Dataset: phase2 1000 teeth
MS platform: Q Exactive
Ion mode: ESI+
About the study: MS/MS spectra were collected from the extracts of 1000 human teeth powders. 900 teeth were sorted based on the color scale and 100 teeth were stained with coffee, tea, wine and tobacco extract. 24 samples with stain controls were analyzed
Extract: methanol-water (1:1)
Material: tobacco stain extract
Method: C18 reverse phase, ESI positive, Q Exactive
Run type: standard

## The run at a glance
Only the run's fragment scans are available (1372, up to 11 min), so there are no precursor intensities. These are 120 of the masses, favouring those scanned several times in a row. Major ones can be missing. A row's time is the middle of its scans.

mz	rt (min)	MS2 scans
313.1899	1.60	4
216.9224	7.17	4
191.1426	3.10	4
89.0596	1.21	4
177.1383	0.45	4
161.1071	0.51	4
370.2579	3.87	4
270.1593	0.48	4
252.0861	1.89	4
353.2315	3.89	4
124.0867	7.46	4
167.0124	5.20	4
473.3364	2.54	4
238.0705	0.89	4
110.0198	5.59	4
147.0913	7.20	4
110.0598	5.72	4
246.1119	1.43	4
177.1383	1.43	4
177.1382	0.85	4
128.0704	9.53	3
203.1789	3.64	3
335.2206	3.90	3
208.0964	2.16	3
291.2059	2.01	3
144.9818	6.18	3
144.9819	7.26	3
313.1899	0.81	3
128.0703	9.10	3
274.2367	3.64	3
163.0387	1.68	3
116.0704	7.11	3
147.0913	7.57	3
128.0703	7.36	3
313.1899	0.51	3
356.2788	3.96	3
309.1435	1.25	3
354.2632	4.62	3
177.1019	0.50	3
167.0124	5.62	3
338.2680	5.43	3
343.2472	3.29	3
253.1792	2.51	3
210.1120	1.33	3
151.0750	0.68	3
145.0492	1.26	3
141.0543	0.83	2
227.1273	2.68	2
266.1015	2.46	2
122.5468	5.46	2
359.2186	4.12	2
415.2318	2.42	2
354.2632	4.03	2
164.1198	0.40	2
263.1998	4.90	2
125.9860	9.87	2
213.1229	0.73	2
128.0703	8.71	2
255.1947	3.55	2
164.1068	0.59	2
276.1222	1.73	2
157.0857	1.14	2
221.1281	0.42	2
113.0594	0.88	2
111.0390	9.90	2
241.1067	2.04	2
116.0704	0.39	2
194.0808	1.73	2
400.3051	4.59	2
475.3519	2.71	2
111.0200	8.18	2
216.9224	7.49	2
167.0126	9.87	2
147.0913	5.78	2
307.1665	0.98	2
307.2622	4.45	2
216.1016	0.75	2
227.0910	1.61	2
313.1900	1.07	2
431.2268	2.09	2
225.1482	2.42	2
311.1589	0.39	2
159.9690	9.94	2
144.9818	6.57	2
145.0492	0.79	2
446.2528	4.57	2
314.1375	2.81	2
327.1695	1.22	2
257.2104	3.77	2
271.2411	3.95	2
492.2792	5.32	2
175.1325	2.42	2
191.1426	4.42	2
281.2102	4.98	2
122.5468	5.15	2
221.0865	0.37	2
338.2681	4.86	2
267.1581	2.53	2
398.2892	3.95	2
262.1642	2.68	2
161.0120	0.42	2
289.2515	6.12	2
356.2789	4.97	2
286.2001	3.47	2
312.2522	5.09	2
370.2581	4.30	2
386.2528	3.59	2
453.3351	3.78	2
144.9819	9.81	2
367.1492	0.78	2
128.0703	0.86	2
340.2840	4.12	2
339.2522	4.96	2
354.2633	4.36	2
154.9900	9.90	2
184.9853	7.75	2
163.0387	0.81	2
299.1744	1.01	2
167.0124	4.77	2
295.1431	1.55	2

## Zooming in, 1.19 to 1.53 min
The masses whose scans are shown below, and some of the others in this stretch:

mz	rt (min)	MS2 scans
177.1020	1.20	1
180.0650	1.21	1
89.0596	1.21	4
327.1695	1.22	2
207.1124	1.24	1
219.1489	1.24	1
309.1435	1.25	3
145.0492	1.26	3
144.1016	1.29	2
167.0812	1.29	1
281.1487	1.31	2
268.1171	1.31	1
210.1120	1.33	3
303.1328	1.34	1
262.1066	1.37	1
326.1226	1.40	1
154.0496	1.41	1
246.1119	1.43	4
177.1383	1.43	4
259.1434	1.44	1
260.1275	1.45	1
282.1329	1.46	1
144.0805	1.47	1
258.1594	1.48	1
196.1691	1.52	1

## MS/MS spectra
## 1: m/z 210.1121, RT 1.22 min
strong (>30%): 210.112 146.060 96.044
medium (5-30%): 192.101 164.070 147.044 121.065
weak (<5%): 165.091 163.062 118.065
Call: Likely formula C11H15NO3 ([M+H]+, ion C11H16NO3+). (p = 0.92).
Fragment ions: 210.112: C11H16NO3+ (precursor) | 192.101: C11H14NO2+ (H2O lost) | 164.070: C9H10NO2+ (C2H6O lost) | 147.044: C9H7O2+ | 146.060: C9H8NO+ | 121.065: C8H9O+ (C3H7NO2 lost) | 118.065: C8H8N+ (C3H8O3 lost) | 96.044: C5H6NO+ (C6H10O2 lost)

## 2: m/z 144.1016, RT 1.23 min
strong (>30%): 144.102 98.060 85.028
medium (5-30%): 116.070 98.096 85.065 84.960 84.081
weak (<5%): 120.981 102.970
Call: Composition C7H14NO2+; not identified further. (p = 1.00).
Fragment ions: 144.102: C7H14NO2+ (precursor) | 116.070: C5H10NO2+ (C2H4 lost) | 98.096: C6H12N+ (CH2O2 lost) | 98.060: C5H8NO+ (C2H6O lost) | 85.065: C5H9O+ (C2H5NO lost) | 85.028: C4H5O2+ (C3H9N lost) | 84.081: C5H10N+ (C2H4O2 lost)

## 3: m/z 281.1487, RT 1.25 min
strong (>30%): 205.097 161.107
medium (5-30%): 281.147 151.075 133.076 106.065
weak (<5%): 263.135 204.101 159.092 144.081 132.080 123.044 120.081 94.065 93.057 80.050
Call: Tentative composition C14H21N2O4+. (p = 0.75).
Fragment ions: 281.147: C14H21N2O4+ (precursor) | 205.097: C11H13N2O2+ (C3H8O2 lost) | 161.107: C10H13N2+ (C4H8O4 lost) | 151.075: C9H11O2+ (C5H10N2O2 lost) | 133.076: C8H9N2+ (C6H12O4 lost) | 106.065: C7H8N+ (C7H13NO4 lost) | 80.050: C5H6N+

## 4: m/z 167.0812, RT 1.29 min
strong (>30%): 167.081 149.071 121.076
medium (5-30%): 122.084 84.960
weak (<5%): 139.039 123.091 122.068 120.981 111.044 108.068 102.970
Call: Likely formula C8H10N2O2 ([M+H]+, ion C8H11N2O2+). (p = 0.95).
Fragment ions: 167.081: C8H11N2O2+ (precursor) | 149.071: C8H9N2O+ (H2O lost) | 122.084: C7H10N2+• | 121.076: C7H9N2+ (CH2O2 lost) | 111.044: C6H7O2+ (C2H4N2 lost)

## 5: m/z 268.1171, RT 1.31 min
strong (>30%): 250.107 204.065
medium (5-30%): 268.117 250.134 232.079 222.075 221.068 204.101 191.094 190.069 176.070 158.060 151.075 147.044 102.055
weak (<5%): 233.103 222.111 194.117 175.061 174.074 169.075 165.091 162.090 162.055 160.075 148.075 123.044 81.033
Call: Likely formula C13H17NO5 ([M+H]+, ion C13H18NO5+). (p = 0.99).
Fragment ions: 268.117: C13H18NO5+ (precursor) | 250.107: C13H16NO4+ (H2O lost) | 222.075: C11H12NO4+ (C2H6O lost) | 221.068: C11H11NO4+• | 204.101: C12H14NO2+ (CH2O2 + H2O lost) | 204.065: C11H10NO3+ | 176.070: C10H10NO2+ (C3H8O3 lost) | 165.091: C10H13O2+ (C3H5NO3 lost) | 158.060: C10H8NO+ | 151.075: C9H11O2+ (C4H7NO3 lost) | 147.044: C9H7O2+ (C4H11NO3 lost) | 102.055: C4H8NO2+ (C9H10O3 lost)
Structure candidates for C13H17NO5 [M+H]+, most likely first: 12% CCOc1cc(C(=O)C(C)NCC(=O)O)ccc1O (in silico) | 88% not listed

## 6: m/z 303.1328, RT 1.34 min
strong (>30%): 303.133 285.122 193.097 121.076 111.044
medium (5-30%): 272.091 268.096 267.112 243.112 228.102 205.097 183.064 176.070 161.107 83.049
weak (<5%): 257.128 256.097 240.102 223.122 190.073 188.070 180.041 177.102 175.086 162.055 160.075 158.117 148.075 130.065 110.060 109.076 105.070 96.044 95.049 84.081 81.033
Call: Likely formula C16H18N2O4 ([M+H]+, ion C16H19N2O4+). (p = 0.89).
Fragment ions: 303.133: C16H19N2O4+ (precursor) | 285.122: C16H17N2O3+ (H2O lost) | 272.091: C15H14NO4+ (CH5N lost) | 268.096: C16H14NO3+ (H2O + NH3 lost) | 267.112: C16H15N2O2+ (2 H2O lost) | 243.112: C14H15N2O2+ (C2H4O2 lost) | 240.102: C15H14NO2+ (CH5NO2 lost) | 228.102: C14H14NO2+ (C2H5NO2 lost) | 223.122: C15H15N2+ (CH4O4 lost) | 205.097: C11H13N2O2+ (C5H6O2 lost) | 193.097: C10H13N2O2+ (C6H6O2 lost) | 183.064: C9H11O4+ (C7H8N2 lost) | 176.070: C10H10NO2+ (C6H9NO2 lost) | 161.107: C10H13N2+ (C6H6O4 lost) | 160.075: C10H10NO+ (C6H9NO3 lost) | 148.075: C9H10NO+ (C7H9NO3 lost) | 121.076: C7H9N2+ (C9H10O4 lost) | 111.044: C6H7O2+ (C10H12N2O2 lost) | 109.076: C6H9N2+ (C10H10O4 lost) | 83.049: C5H7O+

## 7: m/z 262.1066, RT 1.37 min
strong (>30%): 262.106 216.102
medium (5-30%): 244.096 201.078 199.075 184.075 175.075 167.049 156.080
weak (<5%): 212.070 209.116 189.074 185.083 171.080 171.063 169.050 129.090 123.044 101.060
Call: Composition C14H16NO4+; not identified further. (p = 0.99).
Fragment ions: 262.106: C14H16NO4+ (precursor) | 244.096: C14H14NO3+ (H2O lost) | 216.102: C13H14NO2+ (CH2O2 lost) | 201.078: C12H11NO2+• | 199.075: C13H11O2+ (CH5NO2 lost) | 184.075: C12H10NO+ (C2H6O3 lost) | 175.075: C11H11O2+ (C3H5NO2 lost) | 171.080: C12H11O+ (C2H5NO3 lost) | 167.049: C12H7O+ | 156.080: C11H10N+ (C3H6O4 lost) | 123.044: C7H7O2+ (C7H9NO2 lost)

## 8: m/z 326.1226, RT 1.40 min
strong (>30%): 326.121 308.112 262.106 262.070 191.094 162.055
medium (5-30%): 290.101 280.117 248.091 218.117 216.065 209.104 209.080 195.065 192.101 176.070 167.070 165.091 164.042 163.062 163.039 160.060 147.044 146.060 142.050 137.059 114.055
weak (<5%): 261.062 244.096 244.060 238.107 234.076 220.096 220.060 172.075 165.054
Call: Likely formula C15H19NO7 ([M+H]+, ion C15H20NO7+). (p = 0.99). Likely class: Carboxylic acids and derivatives.
Fragment ions: 326.121: C15H20NO7+ (precursor) | 308.112: C15H18NO6+ (H2O lost) | 290.101: C15H16NO5+ (2 H2O lost) | 280.117: C14H18NO5+ (CH2O2 lost) | 262.106: C14H16NO4+ (CH2O2 + H2O lost) | 262.070: C13H12NO5+ | 248.091: C13H14NO4+ (C2H6O3 lost) | 244.096: C14H14NO3+ | 244.060: C13H10NO4+ | 220.096: C12H14NO3+ (C3H6O4 lost) | 220.060: C11H10NO4+ (C4H10O3 lost) | 218.117: C13H16NO2+ (C2H4O5 lost) | 216.065: C12H10NO3+ | 209.080: C11H13O4+ (C4H7NO3 lost) | 195.065: C10H11O4+ (C5H9NO3 lost) | 192.101: C11H14NO2+ (C4H6O5 lost) | 191.094: C11H13NO2+• | 176.070: C10H10NO2+ (C5H10O5 lost) | 167.070: C9H11O3+ (C6H9NO4 lost) | 165.091: C10H13O2+ (C5H7NO5 lost) | 165.054: C9H9O3+ (C6H11NO4 lost) | 163.039: C9H7O3+ (C6H13NO4 lost) | 162.055: C9H8NO2+ (C6H12O5 lost) | 160.060: C6H10NO4+ (C9H10O3 lost) | 147.044: C9H7O2+ (C6H13NO5 lost) | 146.060: C9H8NO+ (C6H12O6 lost) | 142.050: C6H8NO3+ (C9H12O4 lost) | 137.059: C8H9O2+ (C7H11NO5 lost) | 114.055: C5H8NO2+
Structure candidates for C15H19NO7 [M+H]+, most likely first: 12% CCOc1cc(C(=O)C(C)NC(CC(=O)O)C(=O)O)ccc1O (in silico) | 88% not listed

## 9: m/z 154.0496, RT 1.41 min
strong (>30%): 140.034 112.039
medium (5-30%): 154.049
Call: Likely formula C7H7NO3 ([M+H]+, ion C7H8NO3+). (p = 0.99).
Fragment ions: 154.049: C7H8NO3+ (precursor) | 140.034: C6H6NO3+ (CH2 lost) | 112.039: C5H6NO2+ (C2H2O lost)
Structure candidates for C7H7NO3 [M+H]+, most likely first: 18% methyl 3-hydroxypyridine-2-carboxylate, COC(=O)c1ncccc1O | 82% not listed

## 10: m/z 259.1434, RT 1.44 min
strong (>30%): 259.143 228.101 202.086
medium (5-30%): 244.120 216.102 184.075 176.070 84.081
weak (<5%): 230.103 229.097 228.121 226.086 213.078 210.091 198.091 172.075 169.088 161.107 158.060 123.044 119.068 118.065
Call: Likely formula C15H18N2O2 ([M+H]+, ion C15H19N2O2+). (p = 0.83).
Fragment ions: 259.143: C15H19N2O2+ (precursor) | 244.120: C14H16N2O2+• | 228.101: C14H14NO2+ (CH5N lost) | 216.102: C13H14NO2+ (C2H5N lost) | 210.091: C14H12NO+ | 202.086: C12H12NO2+ (C3H7N lost) | 198.091: C13H12NO+ (C2H7NO lost) | 184.075: C12H10NO+ (C3H9NO lost) | 176.070: C10H10NO2+ (C5H9N lost) | 161.107: C10H13N2+ (C5H6O2 lost) | 158.060: C10H8NO+ (C5H11NO lost) | 123.044: C7H7O2+ (C8H12N2 lost) | 84.081: C5H10N+ (C10H9NO2 lost)

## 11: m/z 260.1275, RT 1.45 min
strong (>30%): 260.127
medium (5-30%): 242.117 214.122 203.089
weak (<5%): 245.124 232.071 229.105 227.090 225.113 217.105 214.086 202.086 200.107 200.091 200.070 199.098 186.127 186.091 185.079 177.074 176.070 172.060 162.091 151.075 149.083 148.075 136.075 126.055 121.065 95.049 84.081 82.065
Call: Composition C15H18NO3+; not identified further. (p = 1.00).
Fragment ions: 260.127: C15H18NO3+ (precursor) | 242.117: C15H16NO2+ (H2O lost) | 214.122: C14H16NO+ (CH2O2 lost) | 214.086: C13H12NO2+ (C2H6O lost) | 202.086: C12H12NO2+ (C3H6O lost) | 186.127: C13H16N+ (C2H2O3 lost) | 186.091: C12H12NO+ (C3H6O2 lost) | 151.075: C9H11O2+ (C6H7NO lost) | 121.065: C8H9O+ (C7H9NO2 lost) | 95.049: C6H7O+ (C9H11NO2 lost) | 84.081: C5H10N+ (C10H8O3 lost)

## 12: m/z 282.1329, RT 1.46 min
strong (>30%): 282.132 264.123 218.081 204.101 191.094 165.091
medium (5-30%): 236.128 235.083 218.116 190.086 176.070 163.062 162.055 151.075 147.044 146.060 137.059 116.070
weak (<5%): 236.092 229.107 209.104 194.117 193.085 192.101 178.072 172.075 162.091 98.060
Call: Likely formula C14H19NO5 ([M+H]+, ion C14H20NO5+). (p = 1.00).
Fragment ions: 282.132: C14H20NO5+ (precursor) | 264.123: C14H18NO4+ (H2O lost) | 236.128: C13H18NO3+ (CH2O2 lost) | 218.081: C12H12NO3+ | 204.101: C12H14NO2+ (C2H6O3 lost) | 191.094: C11H13NO2+• | 190.086: C11H12NO2+ (C3H8O3 lost) | 176.070: C10H10NO2+ (C4H10O3 lost) | 172.075: C11H10NO+ | 165.091: C10H13O2+ (C4H7NO3 lost) | 162.055: C9H8NO2+ (C5H12O3 lost) | 151.075: C9H11O2+ (C5H9NO3 lost) | 147.044: C9H7O2+ (C5H13NO3 lost) | 146.060: C9H8NO+ (C5H12O4 lost) | 137.059: C8H9O2+ (C6H11NO3 lost) | 116.070: C5H10NO2+ (C9H10O3 lost) | 98.060: C5H8NO+ (C9H12O4 lost)

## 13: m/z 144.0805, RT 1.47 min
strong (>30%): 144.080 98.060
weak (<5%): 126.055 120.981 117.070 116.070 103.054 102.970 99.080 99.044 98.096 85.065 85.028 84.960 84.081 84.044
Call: Composition C10H10N+; not identified further.

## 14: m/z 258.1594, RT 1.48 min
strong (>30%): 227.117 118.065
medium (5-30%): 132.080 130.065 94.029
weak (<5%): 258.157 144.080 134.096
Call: Likely formula C15H19N3O ([M+H]+, ion C15H20N3O+). (p = 0.79).
Fragment ions: 258.157: C15H20N3O+ (precursor) | 227.117: C14H15N2O+ (CH5N lost) | 132.080: C9H10N+ (C6H10N2O lost) | 130.065: C9H8N+ (C6H12N2O lost) | 118.065: C8H8N+ (C7H12N2O lost) | 94.029: C5H4NO+ (C10H16N2 lost)

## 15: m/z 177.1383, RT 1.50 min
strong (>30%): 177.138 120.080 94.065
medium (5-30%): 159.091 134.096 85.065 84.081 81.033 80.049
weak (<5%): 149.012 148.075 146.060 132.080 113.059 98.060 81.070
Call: Composition C11H17N2+; not identified further. (p = 1.00).
Fragment ions: 177.138: C11H17N2+ (precursor) | 134.096: C9H12N+ (C2H5N lost) | 132.080: C9H10N+ (C2H7N lost) | 120.080: C8H10N+ (C3H7N lost) | 94.065: C6H8N+ (C5H9N lost) | 84.081: C5H10N+ (C6H7N lost) | 80.049: C5H6N+ (C6H11N lost)
Structure candidates, most likely first: 20% N-Methylnicotinium, CN1CCCC1c1ccc[n+](C)c1 as [M]+ | 6% Methylnicotine, Cc1ccc(C2CCCN2C)cn1 as [M+H]+ | 74% not listed

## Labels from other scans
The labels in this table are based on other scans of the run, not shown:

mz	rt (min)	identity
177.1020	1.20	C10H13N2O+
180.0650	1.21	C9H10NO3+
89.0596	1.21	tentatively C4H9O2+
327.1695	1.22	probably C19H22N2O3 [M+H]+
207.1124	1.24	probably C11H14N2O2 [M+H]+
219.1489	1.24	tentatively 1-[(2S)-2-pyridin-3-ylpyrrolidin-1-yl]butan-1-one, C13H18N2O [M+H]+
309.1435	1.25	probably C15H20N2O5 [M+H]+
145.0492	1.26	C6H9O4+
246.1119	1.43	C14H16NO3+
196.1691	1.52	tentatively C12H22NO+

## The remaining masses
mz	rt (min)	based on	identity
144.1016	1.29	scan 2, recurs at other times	C7H14NO2+ (perhaps background, or a peak's tail)
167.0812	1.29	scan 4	probably C8H10N2O2 [M+H]+
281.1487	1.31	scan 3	tentatively C14H21N2O4+
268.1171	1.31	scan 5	probably C13H17NO5 [M+H]+
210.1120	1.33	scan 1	probably C11H15NO3 [M+H]+
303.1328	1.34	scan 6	probably C16H18N2O4 [M+H]+
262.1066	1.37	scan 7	C14H16NO4+
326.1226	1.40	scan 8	probably C15H19NO7 [M+H]+
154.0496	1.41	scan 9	probably C7H7NO3 [M+H]+
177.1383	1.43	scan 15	C11H17N2+
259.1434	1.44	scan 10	probably C15H18N2O2 [M+H]+
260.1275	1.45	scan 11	C15H18NO3+
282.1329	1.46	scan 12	probably C14H19NO5 [M+H]+
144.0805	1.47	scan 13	probably C10H10N+
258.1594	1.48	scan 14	probably C15H19N3O [M+H]+